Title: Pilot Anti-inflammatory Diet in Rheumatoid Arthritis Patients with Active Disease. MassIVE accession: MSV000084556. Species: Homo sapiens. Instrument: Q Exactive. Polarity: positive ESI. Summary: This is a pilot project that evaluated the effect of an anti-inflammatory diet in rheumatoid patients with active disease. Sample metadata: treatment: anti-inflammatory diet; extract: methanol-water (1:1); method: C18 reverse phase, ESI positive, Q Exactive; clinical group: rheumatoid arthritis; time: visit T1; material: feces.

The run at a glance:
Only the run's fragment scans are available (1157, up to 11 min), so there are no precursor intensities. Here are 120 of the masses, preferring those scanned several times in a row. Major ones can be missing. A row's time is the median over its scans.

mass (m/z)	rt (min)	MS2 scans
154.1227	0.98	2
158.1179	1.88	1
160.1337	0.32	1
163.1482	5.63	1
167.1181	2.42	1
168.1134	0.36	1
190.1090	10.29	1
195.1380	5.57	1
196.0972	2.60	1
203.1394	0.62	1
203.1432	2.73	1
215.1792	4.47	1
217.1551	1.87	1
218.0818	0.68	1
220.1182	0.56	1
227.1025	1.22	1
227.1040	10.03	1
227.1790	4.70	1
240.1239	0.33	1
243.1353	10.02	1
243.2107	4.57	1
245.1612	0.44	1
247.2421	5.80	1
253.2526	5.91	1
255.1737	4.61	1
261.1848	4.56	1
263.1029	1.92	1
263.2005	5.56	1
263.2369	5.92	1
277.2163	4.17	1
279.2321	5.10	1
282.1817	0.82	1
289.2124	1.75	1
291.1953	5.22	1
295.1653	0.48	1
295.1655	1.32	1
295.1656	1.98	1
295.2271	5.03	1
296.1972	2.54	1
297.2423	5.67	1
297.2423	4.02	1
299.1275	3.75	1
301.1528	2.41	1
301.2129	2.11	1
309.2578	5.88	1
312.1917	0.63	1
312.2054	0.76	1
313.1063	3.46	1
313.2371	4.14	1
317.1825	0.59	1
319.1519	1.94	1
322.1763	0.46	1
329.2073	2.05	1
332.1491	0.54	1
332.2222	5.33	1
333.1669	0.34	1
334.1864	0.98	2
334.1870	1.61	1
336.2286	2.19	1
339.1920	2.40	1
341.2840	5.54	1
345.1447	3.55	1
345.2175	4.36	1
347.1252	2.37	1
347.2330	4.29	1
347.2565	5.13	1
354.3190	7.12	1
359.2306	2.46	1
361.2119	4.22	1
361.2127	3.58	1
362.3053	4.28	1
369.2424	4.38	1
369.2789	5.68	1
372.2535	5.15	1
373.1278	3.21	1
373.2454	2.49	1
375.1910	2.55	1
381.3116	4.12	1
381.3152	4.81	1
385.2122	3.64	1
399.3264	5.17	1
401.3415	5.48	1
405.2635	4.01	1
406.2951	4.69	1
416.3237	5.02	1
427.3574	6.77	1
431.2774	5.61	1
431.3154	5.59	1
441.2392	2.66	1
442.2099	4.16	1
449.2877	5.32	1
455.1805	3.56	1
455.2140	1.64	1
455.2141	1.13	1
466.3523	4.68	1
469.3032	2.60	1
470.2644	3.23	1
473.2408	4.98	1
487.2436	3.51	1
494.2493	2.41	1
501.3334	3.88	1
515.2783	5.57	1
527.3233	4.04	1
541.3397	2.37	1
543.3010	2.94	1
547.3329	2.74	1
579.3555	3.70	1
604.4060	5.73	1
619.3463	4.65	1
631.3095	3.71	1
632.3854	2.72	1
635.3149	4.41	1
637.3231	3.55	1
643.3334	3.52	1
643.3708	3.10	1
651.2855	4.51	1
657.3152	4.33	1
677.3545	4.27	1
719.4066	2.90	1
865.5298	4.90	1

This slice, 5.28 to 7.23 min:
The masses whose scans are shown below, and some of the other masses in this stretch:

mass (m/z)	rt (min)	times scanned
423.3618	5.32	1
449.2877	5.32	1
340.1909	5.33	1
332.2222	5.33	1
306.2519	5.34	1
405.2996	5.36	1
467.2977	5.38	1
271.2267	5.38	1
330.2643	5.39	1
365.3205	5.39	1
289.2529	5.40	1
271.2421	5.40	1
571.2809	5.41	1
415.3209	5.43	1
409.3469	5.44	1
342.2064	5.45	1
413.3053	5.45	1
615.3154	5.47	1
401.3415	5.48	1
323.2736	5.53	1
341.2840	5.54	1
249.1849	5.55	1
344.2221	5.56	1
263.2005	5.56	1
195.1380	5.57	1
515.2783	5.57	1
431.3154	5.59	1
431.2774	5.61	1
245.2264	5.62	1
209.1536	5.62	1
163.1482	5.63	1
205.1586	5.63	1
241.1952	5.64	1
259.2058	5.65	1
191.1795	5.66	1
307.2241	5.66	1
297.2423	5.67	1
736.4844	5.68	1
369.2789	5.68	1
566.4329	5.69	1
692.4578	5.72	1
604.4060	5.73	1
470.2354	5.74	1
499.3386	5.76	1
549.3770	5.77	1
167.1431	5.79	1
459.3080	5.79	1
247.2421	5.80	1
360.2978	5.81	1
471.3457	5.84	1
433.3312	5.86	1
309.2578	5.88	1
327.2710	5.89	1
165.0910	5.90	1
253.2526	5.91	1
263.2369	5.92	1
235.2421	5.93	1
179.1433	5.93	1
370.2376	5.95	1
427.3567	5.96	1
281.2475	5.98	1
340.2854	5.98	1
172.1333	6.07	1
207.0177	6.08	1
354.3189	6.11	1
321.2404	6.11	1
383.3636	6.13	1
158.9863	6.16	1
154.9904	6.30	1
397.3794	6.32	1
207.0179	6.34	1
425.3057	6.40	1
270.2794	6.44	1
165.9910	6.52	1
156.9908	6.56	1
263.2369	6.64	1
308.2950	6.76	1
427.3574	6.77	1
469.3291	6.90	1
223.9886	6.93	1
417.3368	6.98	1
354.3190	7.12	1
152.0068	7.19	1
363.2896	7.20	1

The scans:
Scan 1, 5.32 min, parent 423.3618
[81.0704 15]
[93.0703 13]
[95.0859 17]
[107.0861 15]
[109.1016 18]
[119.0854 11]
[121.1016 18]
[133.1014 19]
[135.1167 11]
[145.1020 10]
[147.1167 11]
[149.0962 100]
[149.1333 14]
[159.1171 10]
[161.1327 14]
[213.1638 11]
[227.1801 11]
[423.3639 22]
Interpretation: Best ion formula, uncertain: C30H47O+. (p = 0.84).
Annotated peaks: 423.3639 C30H47O+ precursor | 227.1801 C17H23+ | 213.1638 C16H21+ | 161.1327 C12H17+ | 159.1171 C12H15+ | 149.1333 C11H17+ | 149.0962 C10H13O+ | 147.1167 C11H15+ | 145.1020 C11H13+ | 135.1167 C10H15+ | 133.1014 C10H13+ | 121.1016 C9H13+ | 119.0854 C9H11+ | 109.1016 C8H13+ | 107.0861 C8H11+ | 95.0859 C7H11+ | 93.0703 C7H9+ | 81.0704 C6H9+

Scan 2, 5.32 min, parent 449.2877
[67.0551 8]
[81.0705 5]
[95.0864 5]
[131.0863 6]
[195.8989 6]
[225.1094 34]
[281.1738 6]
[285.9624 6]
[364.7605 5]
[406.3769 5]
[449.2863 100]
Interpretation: Fragments with one fitting formula: 131.0863 C10H11+, 95.0864 C7H11+, 81.0705 C6H9+, 67.0551 C5H7+. Candidate ion formulas, none certain: C24H42NaO6+ 0.23.

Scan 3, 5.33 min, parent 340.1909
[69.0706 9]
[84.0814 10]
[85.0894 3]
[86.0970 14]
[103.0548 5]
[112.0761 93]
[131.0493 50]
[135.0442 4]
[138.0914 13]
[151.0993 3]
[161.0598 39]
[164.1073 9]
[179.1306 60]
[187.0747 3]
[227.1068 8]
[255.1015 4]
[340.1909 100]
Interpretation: The ion is C21H26NO3+. (p = 0.99). Likely class: Benzodioxoles.
Annotated peaks: 340.1909 C21H26NO3+ precursor | 227.1068 C15H15O2+ | 179.1306 C11H17NO+• | 164.1073 C10H14NO+ | 161.0598 C10H9O2+ | 138.0914 C8H12NO+ | 135.0442 C8H7O2+ | 131.0493 C9H7O+ | 112.0761 C6H10NO+ | 103.0548 C8H7+ | 86.0970 C5H12N+ | 84.0814 C5H10N+ | 69.0706 C5H9+

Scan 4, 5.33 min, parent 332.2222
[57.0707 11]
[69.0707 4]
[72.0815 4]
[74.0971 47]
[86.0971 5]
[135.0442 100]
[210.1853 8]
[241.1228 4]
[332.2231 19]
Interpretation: The ion is C20H30NO3+. (p = 1.00). Likely class: Benzodioxoles.
Annotated peaks: 332.2231 C20H30NO3+ precursor | 210.1853 C13H24NO+ | 135.0442 C8H7O2+ | 86.0971 C5H12N+ | 74.0971 C4H12N+ | 69.0707 C5H9+ | 57.0707 C4H9+

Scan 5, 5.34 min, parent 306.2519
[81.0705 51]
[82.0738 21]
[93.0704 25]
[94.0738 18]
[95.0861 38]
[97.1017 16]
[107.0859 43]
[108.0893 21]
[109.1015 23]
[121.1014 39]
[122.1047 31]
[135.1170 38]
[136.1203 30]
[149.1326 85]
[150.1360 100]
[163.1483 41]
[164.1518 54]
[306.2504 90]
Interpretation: Fragments with one fitting formula: 109.1015 C8H13+, 97.1017 C7H13+, 95.0861 C7H11+, 93.0704 C7H9+, 81.0705 C6H9+.

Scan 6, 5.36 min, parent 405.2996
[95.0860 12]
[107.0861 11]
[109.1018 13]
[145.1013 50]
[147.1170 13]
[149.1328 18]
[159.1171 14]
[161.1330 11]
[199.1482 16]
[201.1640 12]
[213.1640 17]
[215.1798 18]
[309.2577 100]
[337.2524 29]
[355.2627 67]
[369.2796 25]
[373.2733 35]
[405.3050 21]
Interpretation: Level 2: methyl (3alpha)-3-hydroxy-12-oxocholan-24-oate | C25H40O4 | [M+H]+ | COC(=O)CCC(C)C1CCC2C3CCC4CC(O)CCC4(C)C3CC(=O)C12C Isomers are not excluded. Class: Lipids and lipid-like molecules / Steroids and steroid derivatives.
Annotated peaks: 405.3050 C25H41O4+ precursor | 373.2733 C24H37O3+ (CH4O lost) | 369.2796 C25H37O2+ (2 H2O lost) | 355.2627 C24H35O2+ | 337.2524 C24H33O+ | 309.2577 C23H33+ | 215.1798 C16H23+ | 213.1640 C16H21+ | 201.1640 C15H21+ | 199.1482 C15H19+ | 161.1330 C12H17+ | 159.1171 C12H15+ | 149.1328 C11H17+ | 147.1170 C11H15+ | 145.1013 C11H13+ | 109.1018 C8H13+ | 107.0861 C8H11+ | 95.0860 C7H11+

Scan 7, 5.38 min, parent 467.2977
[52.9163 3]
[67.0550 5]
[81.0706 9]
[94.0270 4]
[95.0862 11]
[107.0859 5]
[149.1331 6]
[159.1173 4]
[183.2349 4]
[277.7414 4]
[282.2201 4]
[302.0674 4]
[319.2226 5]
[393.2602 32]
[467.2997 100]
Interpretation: Fragments with one fitting formula: 159.1173 C12H15+, 149.1331 C11H17+, 107.0859 C8H11+, 95.0862 C7H11+, 81.0706 C6H9+, 67.0550 C5H7+. Candidate ion formulas, none certain: C24H44NaO7+ 0.34.

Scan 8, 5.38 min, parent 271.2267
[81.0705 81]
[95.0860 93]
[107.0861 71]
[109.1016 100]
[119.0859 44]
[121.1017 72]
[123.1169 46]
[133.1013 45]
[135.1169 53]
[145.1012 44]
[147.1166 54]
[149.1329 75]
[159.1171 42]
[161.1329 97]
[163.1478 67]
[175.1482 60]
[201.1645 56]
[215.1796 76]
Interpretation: The ion is C16H31O3+. (p = 0.98).
Annotated peaks: 201.1645 C15H21+ | 175.1482 C13H19+ | 149.1329 C11H17+ | 147.1166 C11H15+ | 145.1012 C11H13+ | 135.1169 C10H15+ | 133.1013 C10H13+ | 123.1169 C9H15+ | 121.1017 C9H13+ | 119.0859 C9H11+ | 109.1016 C8H13+ | 107.0861 C8H11+ | 95.0860 C7H11+ | 81.0705 C6H9+

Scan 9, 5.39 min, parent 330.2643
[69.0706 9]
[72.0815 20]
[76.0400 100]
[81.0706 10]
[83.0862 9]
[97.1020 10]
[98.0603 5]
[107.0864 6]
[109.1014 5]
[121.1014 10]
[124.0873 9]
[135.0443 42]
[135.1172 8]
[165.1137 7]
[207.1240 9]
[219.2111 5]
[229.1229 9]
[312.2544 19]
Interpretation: Tentatively 3-hydroxyhexadecanoyl glycine, CCCCCCCCCCCCCC(O)CC(=O)NCC(=O)O or a related isomer (C18H35NO4, [M+H]+). (p = 0.59).
Annotated peaks: 312.2544 C18H34NO3+ (H2O lost) | 219.2111 C16H27+ | 135.1172 C10H15+ | 135.0443 C8H7O2+ | 121.1014 C9H13+ | 109.1014 C8H13+ | 107.0864 C8H11+ | 98.0603 C5H8NO+ | 97.1020 C7H13+ | 83.0862 C6H11+ | 81.0706 C6H9+ | 76.0400 C2H6NO2+ | 72.0815 C4H10N+ | 69.0706 C5H9+

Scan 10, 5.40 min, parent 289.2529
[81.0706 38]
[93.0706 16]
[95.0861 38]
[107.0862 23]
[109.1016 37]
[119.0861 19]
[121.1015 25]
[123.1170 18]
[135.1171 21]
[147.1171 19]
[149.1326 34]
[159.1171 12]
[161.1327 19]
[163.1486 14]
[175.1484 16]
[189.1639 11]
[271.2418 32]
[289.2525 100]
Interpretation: The ion is C20H33O+. (p = 1.00).
Annotated peaks: 289.2525 C20H33O+ precursor | 271.2418 C20H31+ (H2O lost) | 189.1639 C14H21+ | 175.1484 C13H19+ | 163.1486 C12H19+ | 161.1327 C12H17+ | 159.1171 C12H15+ | 149.1326 C11H17+ | 147.1171 C11H15+ | 135.1171 C10H15+ | 123.1170 C9H15+ | 121.1015 C9H13+ | 119.0861 C9H11+ | 109.1016 C8H13+ | 107.0862 C8H11+ | 95.0861 C7H11+ | 93.0706 C7H9+ | 81.0706 C6H9+

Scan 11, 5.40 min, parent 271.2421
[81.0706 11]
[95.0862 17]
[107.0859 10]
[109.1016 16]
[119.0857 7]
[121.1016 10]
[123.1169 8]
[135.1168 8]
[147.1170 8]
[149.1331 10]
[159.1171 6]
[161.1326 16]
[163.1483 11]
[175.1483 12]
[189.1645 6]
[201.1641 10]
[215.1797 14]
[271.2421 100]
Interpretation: The ion is C20H31+. (p = 1.00).
Annotated peaks: 271.2421 C20H31+ precursor | 215.1797 C16H23+ (C4H8 lost) | 201.1641 C15H21+ (C5H10 lost) | 189.1645 C14H21+ (C6H10 lost) | 175.1483 C13H19+ (C7H12 lost) | 163.1483 C12H19+ | 161.1326 C12H17+ | 159.1171 C12H15+ | 149.1331 C11H17+ | 147.1170 C11H15+ | 135.1168 C10H15+ | 123.1169 C9H15+ | 121.1016 C9H13+ | 119.0857 C9H11+ | 109.1016 C8H13+ | 107.0859 C8H11+ | 95.0862 C7H11+ | 81.0706 C6H9+

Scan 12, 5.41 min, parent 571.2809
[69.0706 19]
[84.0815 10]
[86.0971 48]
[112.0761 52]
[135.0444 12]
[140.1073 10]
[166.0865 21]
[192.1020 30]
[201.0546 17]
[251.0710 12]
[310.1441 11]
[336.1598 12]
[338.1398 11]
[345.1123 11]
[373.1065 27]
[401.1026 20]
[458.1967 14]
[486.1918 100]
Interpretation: Ion C34H39N2O6+, likely [M+H]+ of C34H38N2O6; structure open. (p = 0.99). Likely class: Benzodioxoles.
Candidates for C34H38N2O6 [M+H]+, with the chance of each: O=C(C1C=CC(c2ccc3c(c2)OCO3)C(C=Cc2ccc3c(c2)OCO3)C1C(=O)N1CCCCC1)N1CCCCC1: 0.14 | O=C(C1C=CC(c2ccc3c(c2)OCO3)C(C(=O)N2CCCCC2)C1C=Cc1ccc2c(c1)OCO2)N1CCCCC1: 0.05 | O=C(C=CC1C(C(=O)N2CCCCC2)C(C=Cc2ccc3c(c2)OCO3)C1c1ccc2c(c1)OCO2)N1CCCCC1: 0.03 | O=C(C=CC1C(C(=O)N2CCCCC2)C=CC(c2ccc3c(c2)OCO3)C1c1ccc2c(c1)OCO2)N1CCCCC1: 0.03 | not listed: 0.75
Annotated peaks: 486.1918 C29H28NO6+ (C5H11N lost) | 458.1967 C28H28NO5+ | 401.1026 C24H17O6+ | 373.1065 C23H17O5+ | 345.1123 C22H17O4+ | 338.1398 C20H20NO4+ | 336.1598 C21H22NO3+ | 310.1441 C19H20NO3+ | 251.0710 C16H11O3+ | 201.0546 C12H9O3+ | 192.1020 C11H14NO2+ | 166.0865 C9H12NO2+ | 140.1073 C8H14NO+ | 135.0444 C8H7O2+ | 112.0761 C6H10NO+ | 86.0971 C5H12N+ | 84.0815 C5H10N+ | 69.0706 C5H9+

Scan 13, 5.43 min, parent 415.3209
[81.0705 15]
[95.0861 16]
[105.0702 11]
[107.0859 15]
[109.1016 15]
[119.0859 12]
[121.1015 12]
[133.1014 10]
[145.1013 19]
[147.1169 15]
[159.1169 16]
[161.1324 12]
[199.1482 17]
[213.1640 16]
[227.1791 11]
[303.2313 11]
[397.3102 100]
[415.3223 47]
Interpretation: The ion is C27H43O3+. (p = 1.00). Likely class: Steroids and steroid derivatives.
Annotated peaks: 415.3223 C27H43O3+ precursor | 397.3102 C27H41O2+ (H2O lost) | 303.2313 C20H31O2+ | 227.1791 C17H23+ | 213.1640 C16H21+ | 199.1482 C15H19+ | 161.1324 C12H17+ | 159.1169 C12H15+ | 147.1169 C11H15+ | 145.1013 C11H13+ | 133.1014 C10H13+ | 121.1015 C9H13+ | 119.0859 C9H11+ | 109.1016 C8H13+ | 107.0859 C8H11+ | 105.0702 C8H9+ | 95.0861 C7H11+ | 81.0705 C6H9+

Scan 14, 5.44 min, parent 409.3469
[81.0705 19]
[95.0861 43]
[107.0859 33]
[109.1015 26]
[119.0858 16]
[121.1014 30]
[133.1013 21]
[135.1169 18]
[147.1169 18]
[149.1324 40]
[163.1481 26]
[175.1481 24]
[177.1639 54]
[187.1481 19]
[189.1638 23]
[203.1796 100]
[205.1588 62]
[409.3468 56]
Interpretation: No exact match. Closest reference: Katonic acid, CC1(C(=O)O)CCC2(C)CCC3(C)C(=CCC4C5(C)CCC(O)C(C)(C)C5CCC43C)C2C1 ([M+H-H2O]+ 439.3571), shifted by -30.0106 (-CH2O). 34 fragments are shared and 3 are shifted. Ion formula C29H45O+. The scaffold is a hypothesis.
Annotated peaks: 409.3468 C29H45O+ precursor | 205.1588 C14H21O+ | 203.1796 C15H23+ | 189.1638 C14H21+ | 187.1481 C14H19+ | 177.1639 C13H21+ | 175.1481 C13H19+ | 163.1481 C12H19+ | 149.1324 C11H17+ | 147.1169 C11H15+ | 135.1169 C10H15+ | 133.1013 C10H13+ | 121.1014 C9H13+ | 119.0858 C9H11+ | 109.1015 C8H13+ | 107.0859 C8H11+ | 95.0861 C7H11+ | 81.0705 C6H9+

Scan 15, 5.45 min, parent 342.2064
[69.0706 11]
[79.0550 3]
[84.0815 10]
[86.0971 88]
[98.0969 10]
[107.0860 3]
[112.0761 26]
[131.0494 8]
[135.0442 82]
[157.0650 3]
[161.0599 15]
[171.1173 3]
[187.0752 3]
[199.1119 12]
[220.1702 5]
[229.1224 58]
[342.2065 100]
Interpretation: Neutral formula C21H27NO3 ([M+H]+); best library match Pipernonaline, SMILES O=C(C=CCCCCC=Cc1ccc2c(c1)OCO2)N1CCCCC1. Class: Organoheterocyclic compounds > Benzodioxoles.
Annotated peaks: 342.2065 C21H28NO3+ precursor | 229.1224 C15H17O2+ (*C=CCCCCC=Cc1ccc2c(c1)OCO2) | 220.1702 C14H22NO+ (*C=CCCCCC=CC(=O)N1CCCCC1) | 199.1119 C14H15O+ | 187.0752 C12H11O2+ | 171.1173 C13H15+ | 161.0599 C10H9O2+ (*CC=Cc1ccc2c(c1)OCO2) | 157.0650 C11H9O+ | 135.0442 C8H7O2+ | 131.0494 C9H7O+ | 112.0761 C6H10NO+ (*C(=O)N1CCCCC1) | 107.0860 C8H11+ | 98.0969 C6H12N+ | 86.0971 C5H12N+ (*N1CCCCC1) | 84.0815 C5H10N+ tetrahydropyridinium (piperidine type) | 79.0550 C6H7+ | 69.0706 C5H9+

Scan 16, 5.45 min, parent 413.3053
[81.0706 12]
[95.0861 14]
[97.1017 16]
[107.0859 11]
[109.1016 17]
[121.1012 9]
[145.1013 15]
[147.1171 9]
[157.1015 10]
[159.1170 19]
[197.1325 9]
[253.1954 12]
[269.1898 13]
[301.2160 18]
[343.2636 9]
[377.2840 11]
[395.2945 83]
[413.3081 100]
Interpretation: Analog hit: 9-acetyl-17-hydroxy-10,14-dimethyl-20-oxahexacyclo[11.9.0.0<2,10>.0<4,9>.0<14, 19>.0<19,21>]docosane | CC(=O)C12CCCCC1CC1C3CC4OC45CC(O)CCC5(C)C3CCC12C | [M+H-H2O]+ | delta +44.0262 | +C2H4O. 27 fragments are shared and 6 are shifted. Ion formula C27H41O3+. The scaffold is a hypothesis.
Annotated peaks: 413.3081 C27H41O3+ precursor | 395.2945 C27H39O2+ (H2O lost) | 377.2840 C27H37O+ (2 H2O lost) | 269.1898 C19H25O+ | 197.1325 C15H17+ | 159.1170 C12H15+ | 157.1015 C12H13+ | 147.1171 C11H15+ | 145.1013 C11H13+ | 121.1012 C9H13+ | 109.1016 C8H13+ | 107.0859 C8H11+ | 95.0861 C7H11+ | 81.0706 C6H9+

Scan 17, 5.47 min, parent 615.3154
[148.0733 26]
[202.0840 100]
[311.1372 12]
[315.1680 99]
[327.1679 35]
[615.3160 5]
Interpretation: Ion C33H44N4NaO6+, likely [M+Na]+ of C33H44N4O6; structure open. (p = 0.97). Likely class: Tetrapyrroles and derivatives.
Candidates for C33H44N4O6 [M+Na]+, with the chance of each: C=CC1=C(C)C(Cc2[nH]c(CC3=C(CCC(=O)O)C(C)C(=CC4NC(=O)C(C)C4CC)N3)c(CCC(=O)O)c2C)NC1=O: 0.14 | not listed: 0.86
Annotated peaks: 615.3160 C33H44N4NaO6+ precursor | 202.0840 C10H13NNaO2+ | 148.0733 C7H11NNaO+

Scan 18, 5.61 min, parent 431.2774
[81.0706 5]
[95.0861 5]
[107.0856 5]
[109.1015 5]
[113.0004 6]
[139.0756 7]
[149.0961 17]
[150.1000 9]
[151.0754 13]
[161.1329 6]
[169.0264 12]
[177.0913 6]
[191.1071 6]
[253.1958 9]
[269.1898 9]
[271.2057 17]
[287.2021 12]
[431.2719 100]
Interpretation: Fragments with one fitting formula: 161.1329 C12H17+, 109.1015 C8H13+, 107.0856 C8H11+, 95.0861 C7H11+, 81.0706 C6H9+.

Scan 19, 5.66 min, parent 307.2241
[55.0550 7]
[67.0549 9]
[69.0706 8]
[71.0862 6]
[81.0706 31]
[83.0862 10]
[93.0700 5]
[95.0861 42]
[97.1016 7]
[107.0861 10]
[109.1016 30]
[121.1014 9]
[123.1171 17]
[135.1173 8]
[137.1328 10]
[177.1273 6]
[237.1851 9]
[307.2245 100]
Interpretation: Fragments with one fitting formula: 137.1328 C10H17+, 123.1171 C9H15+, 109.1016 C8H13+, 107.0861 C8H11+, 97.1016 C7H13+, 95.0861 C7H11+, 93.0700 C7H9+, 83.0862 C6H11+, 81.0706 C6H9+, 71.0862 C5H11+, 69.0706 C5H9+, 67.0549 C5H7+, 55.0550 C4H7+.

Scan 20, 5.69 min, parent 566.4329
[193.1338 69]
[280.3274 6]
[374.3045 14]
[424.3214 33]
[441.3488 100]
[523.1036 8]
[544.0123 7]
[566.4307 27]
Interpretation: Candidate ion formulas, none certain: C35H56N3O3+ 0.09.

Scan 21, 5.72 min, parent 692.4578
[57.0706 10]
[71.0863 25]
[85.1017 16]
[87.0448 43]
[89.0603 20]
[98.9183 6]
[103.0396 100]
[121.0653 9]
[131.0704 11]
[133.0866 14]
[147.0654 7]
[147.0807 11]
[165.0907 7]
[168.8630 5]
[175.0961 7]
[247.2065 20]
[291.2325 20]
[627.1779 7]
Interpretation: Tentatively CCCCCCCCCc1ccc(OCCOCCOCCOCCOCCOCCOCCOCCOCCOCC(=O)O)cc1 or a related isomer (C35H62O12, [M+NH4]+). (p = 0.53).
Candidates for C35H62O12 [M+NH4]+, with the chance of each: CCCCCCCCCc1ccc(OCCOCCOCCOCCOCCOCCOCCOCCOCCOCC(=O)O)cc1: 0.42 | CCC(C)CCC(CC)c1ccc(OCCOCCOCCOCCOCCOCCOCCOCCOCCOCC(=O)O)cc1: 0.06 | not listed: 0.52
Annotated peaks: 291.2325 C19H31O2+ | 247.2065 C17H27O+ | 175.0961 C8H15O4+ | 165.0907 C10H13O2+ | 147.0807 C10H11O+ | 147.0654 C6H11O4+ | 133.0866 C6H13O3+ | 131.0704 C6H11O3+ | 121.0653 C8H9O+ | 103.0396 C4H7O3+ | 89.0603 C4H9O2+ | 87.0448 C4H7O2+ | 85.1017 C6H13+ | 71.0863 C5H11+ | 57.0706 C4H9+

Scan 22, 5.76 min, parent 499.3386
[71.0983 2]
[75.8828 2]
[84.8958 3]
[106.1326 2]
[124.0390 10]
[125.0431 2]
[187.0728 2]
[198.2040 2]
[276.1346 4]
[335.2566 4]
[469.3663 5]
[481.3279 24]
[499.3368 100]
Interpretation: Losses from the precursor: H2O to 481.3279.

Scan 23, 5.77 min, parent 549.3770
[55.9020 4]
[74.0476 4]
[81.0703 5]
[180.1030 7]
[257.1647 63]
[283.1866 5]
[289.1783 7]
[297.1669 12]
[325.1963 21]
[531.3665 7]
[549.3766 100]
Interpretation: Losses from the precursor: H2O to 531.3665. Fragments with one fitting formula: 81.0703 C6H9+. Candidate ion formulas, none certain: C27H53N2O9+ 0.12.

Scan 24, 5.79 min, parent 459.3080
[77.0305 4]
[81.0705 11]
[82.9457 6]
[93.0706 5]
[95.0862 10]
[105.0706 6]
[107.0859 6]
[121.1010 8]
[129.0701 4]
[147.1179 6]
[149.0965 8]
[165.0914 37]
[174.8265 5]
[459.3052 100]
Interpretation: Fragments with one fitting formula: 149.0965 C10H13O+, 147.1179 C11H15+, 129.0701 C10H9+, 121.1010 C9H13+, 107.0859 C8H11+, 105.0706 C8H9+, 95.0862 C7H11+, 93.0706 C7H9+, 81.0705 C6H9+. Candidate ion formulas, none certain: C26H44NaO5+ 0.37; C23H43N2O7+ 0.12.

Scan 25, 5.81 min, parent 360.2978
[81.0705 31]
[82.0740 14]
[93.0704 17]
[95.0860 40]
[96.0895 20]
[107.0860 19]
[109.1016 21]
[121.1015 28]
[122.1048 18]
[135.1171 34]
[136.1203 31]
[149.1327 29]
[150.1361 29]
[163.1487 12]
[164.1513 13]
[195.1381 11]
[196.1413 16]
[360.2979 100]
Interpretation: Tentatively Lithocholic acid, CC(CCC(=O)O)C1CCC2C3CCC4CC(O)CCC4(C)C3CCC12C (C24H40O3, [M+H-H2O]+). What was isolated is the M+1 isotope of that ion. (p = 0.51)

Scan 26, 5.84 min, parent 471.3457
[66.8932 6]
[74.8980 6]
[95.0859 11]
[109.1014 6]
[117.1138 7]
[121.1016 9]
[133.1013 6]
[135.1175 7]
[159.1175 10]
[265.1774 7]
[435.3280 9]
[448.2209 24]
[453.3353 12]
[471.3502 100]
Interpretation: Best ion formula, uncertain: C30H47O4+. (p = 0.55).
Annotated peaks: 471.3502 C30H47O4+ precursor | 453.3353 C30H45O3+ (H2O lost) | 435.3280 C30H43O2+ (2 H2O lost) | 159.1175 C12H15+ | 135.1175 C10H15+ | 133.1013 C10H13+ | 121.1016 C9H13+ | 109.1014 C8H13+ | 95.0859 C7H11+

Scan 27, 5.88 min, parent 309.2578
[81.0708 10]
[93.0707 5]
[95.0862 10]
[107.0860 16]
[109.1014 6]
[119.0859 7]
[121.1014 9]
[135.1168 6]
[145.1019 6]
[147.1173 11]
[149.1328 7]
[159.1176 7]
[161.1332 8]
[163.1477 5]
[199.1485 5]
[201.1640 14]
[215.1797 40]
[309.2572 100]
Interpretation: Best ion formula, uncertain: C23H33+. May be an in-source fragment. (p = 0.82).
Annotated peaks: 309.2572 C23H33+ precursor | 215.1797 C16H23+ (C7H10 lost) | 201.1640 C15H21+ | 199.1485 C15H19+ | 163.1477 C12H19+ | 161.1332 C12H17+ | 159.1176 C12H15+ | 149.1328 C11H17+ | 147.1173 C11H15+ | 145.1019 C11H13+ | 135.1168 C10H15+ | 121.1014 C9H13+ | 119.0859 C9H11+ | 109.1014 C8H13+ | 107.0860 C8H11+ | 95.0862 C7H11+ | 93.0707 C7H9+ | 81.0708 C6H9+

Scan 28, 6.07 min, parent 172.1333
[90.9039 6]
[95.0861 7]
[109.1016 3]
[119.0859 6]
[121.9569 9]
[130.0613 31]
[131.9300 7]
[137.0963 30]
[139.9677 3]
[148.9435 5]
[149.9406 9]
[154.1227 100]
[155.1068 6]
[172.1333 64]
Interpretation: Tentatively gabapentin, NCC1(CC(=O)O)CCCCC1 (C9H17NO2, [M+H]+). (p = 0.69).
Candidates for C9H17NO2 [M+H]+, with the chance of each: gabapentin, NCC1(CC(=O)O)CCCCC1: 0.69 | not listed: 0.31
Annotated peaks: 172.1333 C9H18NO2+ precursor | 155.1068 C9H15O2+ (NH3 lost) | 154.1227 C9H16NO+ (H2O lost) | 137.0963 C9H13O+ (H2O + NH3 lost) | 119.0859 C9H11+ (2 H2O + NH3 lost) | 95.0861 C7H11+ (C2H7NO2 lost)

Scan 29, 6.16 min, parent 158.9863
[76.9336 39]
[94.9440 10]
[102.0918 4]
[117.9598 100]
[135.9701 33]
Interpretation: Likely inorganic or metal-containing ion. (p = 0.80)

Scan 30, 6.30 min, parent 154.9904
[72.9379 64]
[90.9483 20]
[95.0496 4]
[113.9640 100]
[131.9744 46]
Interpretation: Likely inorganic or metal-containing ion. (p = 0.80)

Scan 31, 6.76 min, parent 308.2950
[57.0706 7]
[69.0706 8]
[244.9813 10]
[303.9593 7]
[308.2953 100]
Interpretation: The ion is C20H38NO+.

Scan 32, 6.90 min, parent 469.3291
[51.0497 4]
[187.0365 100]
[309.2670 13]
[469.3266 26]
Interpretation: Best ion formula, uncertain: C28H46NaO4+. (p = 0.51).
Annotated peaks: 469.3266 C28H46NaO4+ precursor | 187.0365 C9H8NaO3+

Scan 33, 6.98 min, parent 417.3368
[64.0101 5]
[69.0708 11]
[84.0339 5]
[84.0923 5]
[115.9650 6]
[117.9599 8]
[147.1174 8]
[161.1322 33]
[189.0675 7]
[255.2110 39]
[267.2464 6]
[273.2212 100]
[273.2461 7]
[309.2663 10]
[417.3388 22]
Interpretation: [M+H]+ of C27H44O3, probably Tigogenin, CC1CCC2(OC1)OC1CC3C4CCC5CC(O)CCC5(C)C4CCC3(C)C1C2C. (p = 0.81). Likely class: Prenol lipids.
Candidates for C27H44O3 [M+H]+, with the chance of each: Tigogenin, CC1CCC2(OC1)OC1CC3C4CCC5CC(O)CCC5(C)C4CCC3(C)C1C2C: 0.81 | CC1CCC2(OC1)OC1CC3C4CCC5CCC(O)CC5(C)C4CCC3(C)C1C2C: 0.04 | not listed: 0.15
Annotated peaks: 417.3388 C27H45O3+ precursor | 273.2212 C19H29O+ | 255.2110 C19H27+ | 161.1322 C12H17+ | 147.1174 C11H15+ | 69.0708 C5H9+

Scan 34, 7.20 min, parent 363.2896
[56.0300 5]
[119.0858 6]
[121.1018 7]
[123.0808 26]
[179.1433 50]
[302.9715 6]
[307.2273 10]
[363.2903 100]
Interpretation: The ion is C23H39O3+. This scan alone may not settle the call. (p = 0.91).
Annotated peaks: 363.2903 C23H39O3+ precursor | 307.2273 C19H31O3+ (C4H8 lost) | 179.1433 C12H19O+ | 123.0808 C8H11O+ | 121.1018 C9H13+ | 119.0858 C9H11+

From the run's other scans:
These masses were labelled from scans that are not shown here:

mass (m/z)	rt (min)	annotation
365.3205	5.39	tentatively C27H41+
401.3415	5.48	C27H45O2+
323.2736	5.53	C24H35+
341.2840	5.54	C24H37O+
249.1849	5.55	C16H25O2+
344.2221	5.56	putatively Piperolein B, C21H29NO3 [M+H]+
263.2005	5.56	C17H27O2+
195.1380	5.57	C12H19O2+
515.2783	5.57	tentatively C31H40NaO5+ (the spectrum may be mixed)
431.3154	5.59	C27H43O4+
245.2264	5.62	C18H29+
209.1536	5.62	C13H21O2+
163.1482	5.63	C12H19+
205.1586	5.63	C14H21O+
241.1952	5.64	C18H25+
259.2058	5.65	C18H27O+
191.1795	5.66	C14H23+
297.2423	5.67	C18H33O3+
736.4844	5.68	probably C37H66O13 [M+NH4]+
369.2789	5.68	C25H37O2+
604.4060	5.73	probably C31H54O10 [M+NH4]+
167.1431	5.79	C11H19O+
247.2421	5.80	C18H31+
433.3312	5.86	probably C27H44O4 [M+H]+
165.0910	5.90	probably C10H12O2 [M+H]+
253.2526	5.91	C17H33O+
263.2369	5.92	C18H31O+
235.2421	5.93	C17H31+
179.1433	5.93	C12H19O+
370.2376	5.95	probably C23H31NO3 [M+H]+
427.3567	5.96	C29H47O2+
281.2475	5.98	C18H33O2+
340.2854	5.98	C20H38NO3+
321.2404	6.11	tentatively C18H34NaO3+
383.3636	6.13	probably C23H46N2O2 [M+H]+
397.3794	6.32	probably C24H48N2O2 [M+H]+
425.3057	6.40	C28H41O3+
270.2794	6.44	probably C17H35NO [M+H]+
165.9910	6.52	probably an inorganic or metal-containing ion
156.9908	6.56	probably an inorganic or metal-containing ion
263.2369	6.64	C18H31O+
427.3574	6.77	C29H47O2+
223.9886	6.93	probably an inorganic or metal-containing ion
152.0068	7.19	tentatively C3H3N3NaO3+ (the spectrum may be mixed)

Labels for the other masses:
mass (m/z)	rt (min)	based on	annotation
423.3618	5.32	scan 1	tentatively C30H47O+
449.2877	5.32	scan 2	not assigned
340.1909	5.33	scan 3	C21H26NO3+
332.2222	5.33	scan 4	C20H30NO3+
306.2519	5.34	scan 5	not assigned
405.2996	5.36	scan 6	putatively methyl (3alpha)-3-hydroxy-12-oxocholan-24-oate, C25H40O4 [M+H]+
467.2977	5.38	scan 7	not assigned
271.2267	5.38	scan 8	C16H31O3+
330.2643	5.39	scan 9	tentatively 3-hydroxyhexadecanoyl glycine or an isomer, C18H35NO4 [M+H]+
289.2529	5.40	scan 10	C20H33O+
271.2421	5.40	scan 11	C20H31+
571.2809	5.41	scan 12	probably C34H38N2O6 [M+H]+
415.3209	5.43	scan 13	C27H43O3+
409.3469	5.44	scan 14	C29H45O+
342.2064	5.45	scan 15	putatively Pipernonaline, C21H27NO3 [M+H]+
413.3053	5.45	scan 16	C27H41O3+
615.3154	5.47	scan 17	probably C33H44N4O6 [M+Na]+
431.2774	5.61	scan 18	not assigned
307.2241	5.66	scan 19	not assigned
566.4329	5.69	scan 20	not assigned
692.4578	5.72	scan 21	tentatively CCCCCCCCCc1ccc(OCCOCCOCCOCCOCCOCCOCCOCCOCCOCC(=O)O)cc1 or an isomer, C35H62O12 [M+NH4]+, usually a lab contaminant
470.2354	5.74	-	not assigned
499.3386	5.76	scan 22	not assigned
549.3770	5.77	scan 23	not assigned
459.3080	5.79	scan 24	not assigned
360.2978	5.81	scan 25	perhaps an isotope peak of C24H39O2+
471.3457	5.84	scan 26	tentatively C30H47O4+
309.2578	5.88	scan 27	tentatively C23H33+
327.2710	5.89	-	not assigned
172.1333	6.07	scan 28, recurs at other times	tentatively gabapentin, C9H17NO2 [M+H]+ (perhaps background, or a peak's tail)
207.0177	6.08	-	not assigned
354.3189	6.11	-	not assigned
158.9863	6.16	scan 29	probably an inorganic or metal-containing ion
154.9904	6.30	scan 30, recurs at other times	probably an inorganic or metal-containing ion (perhaps background, or a peak's tail)
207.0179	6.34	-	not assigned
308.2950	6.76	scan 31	probably C20H38NO+
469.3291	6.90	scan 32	tentatively C28H46NaO4+
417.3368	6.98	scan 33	likely Tigogenin, C27H44O3 [M+H]+
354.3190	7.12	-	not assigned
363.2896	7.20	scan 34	probably C23H39O3+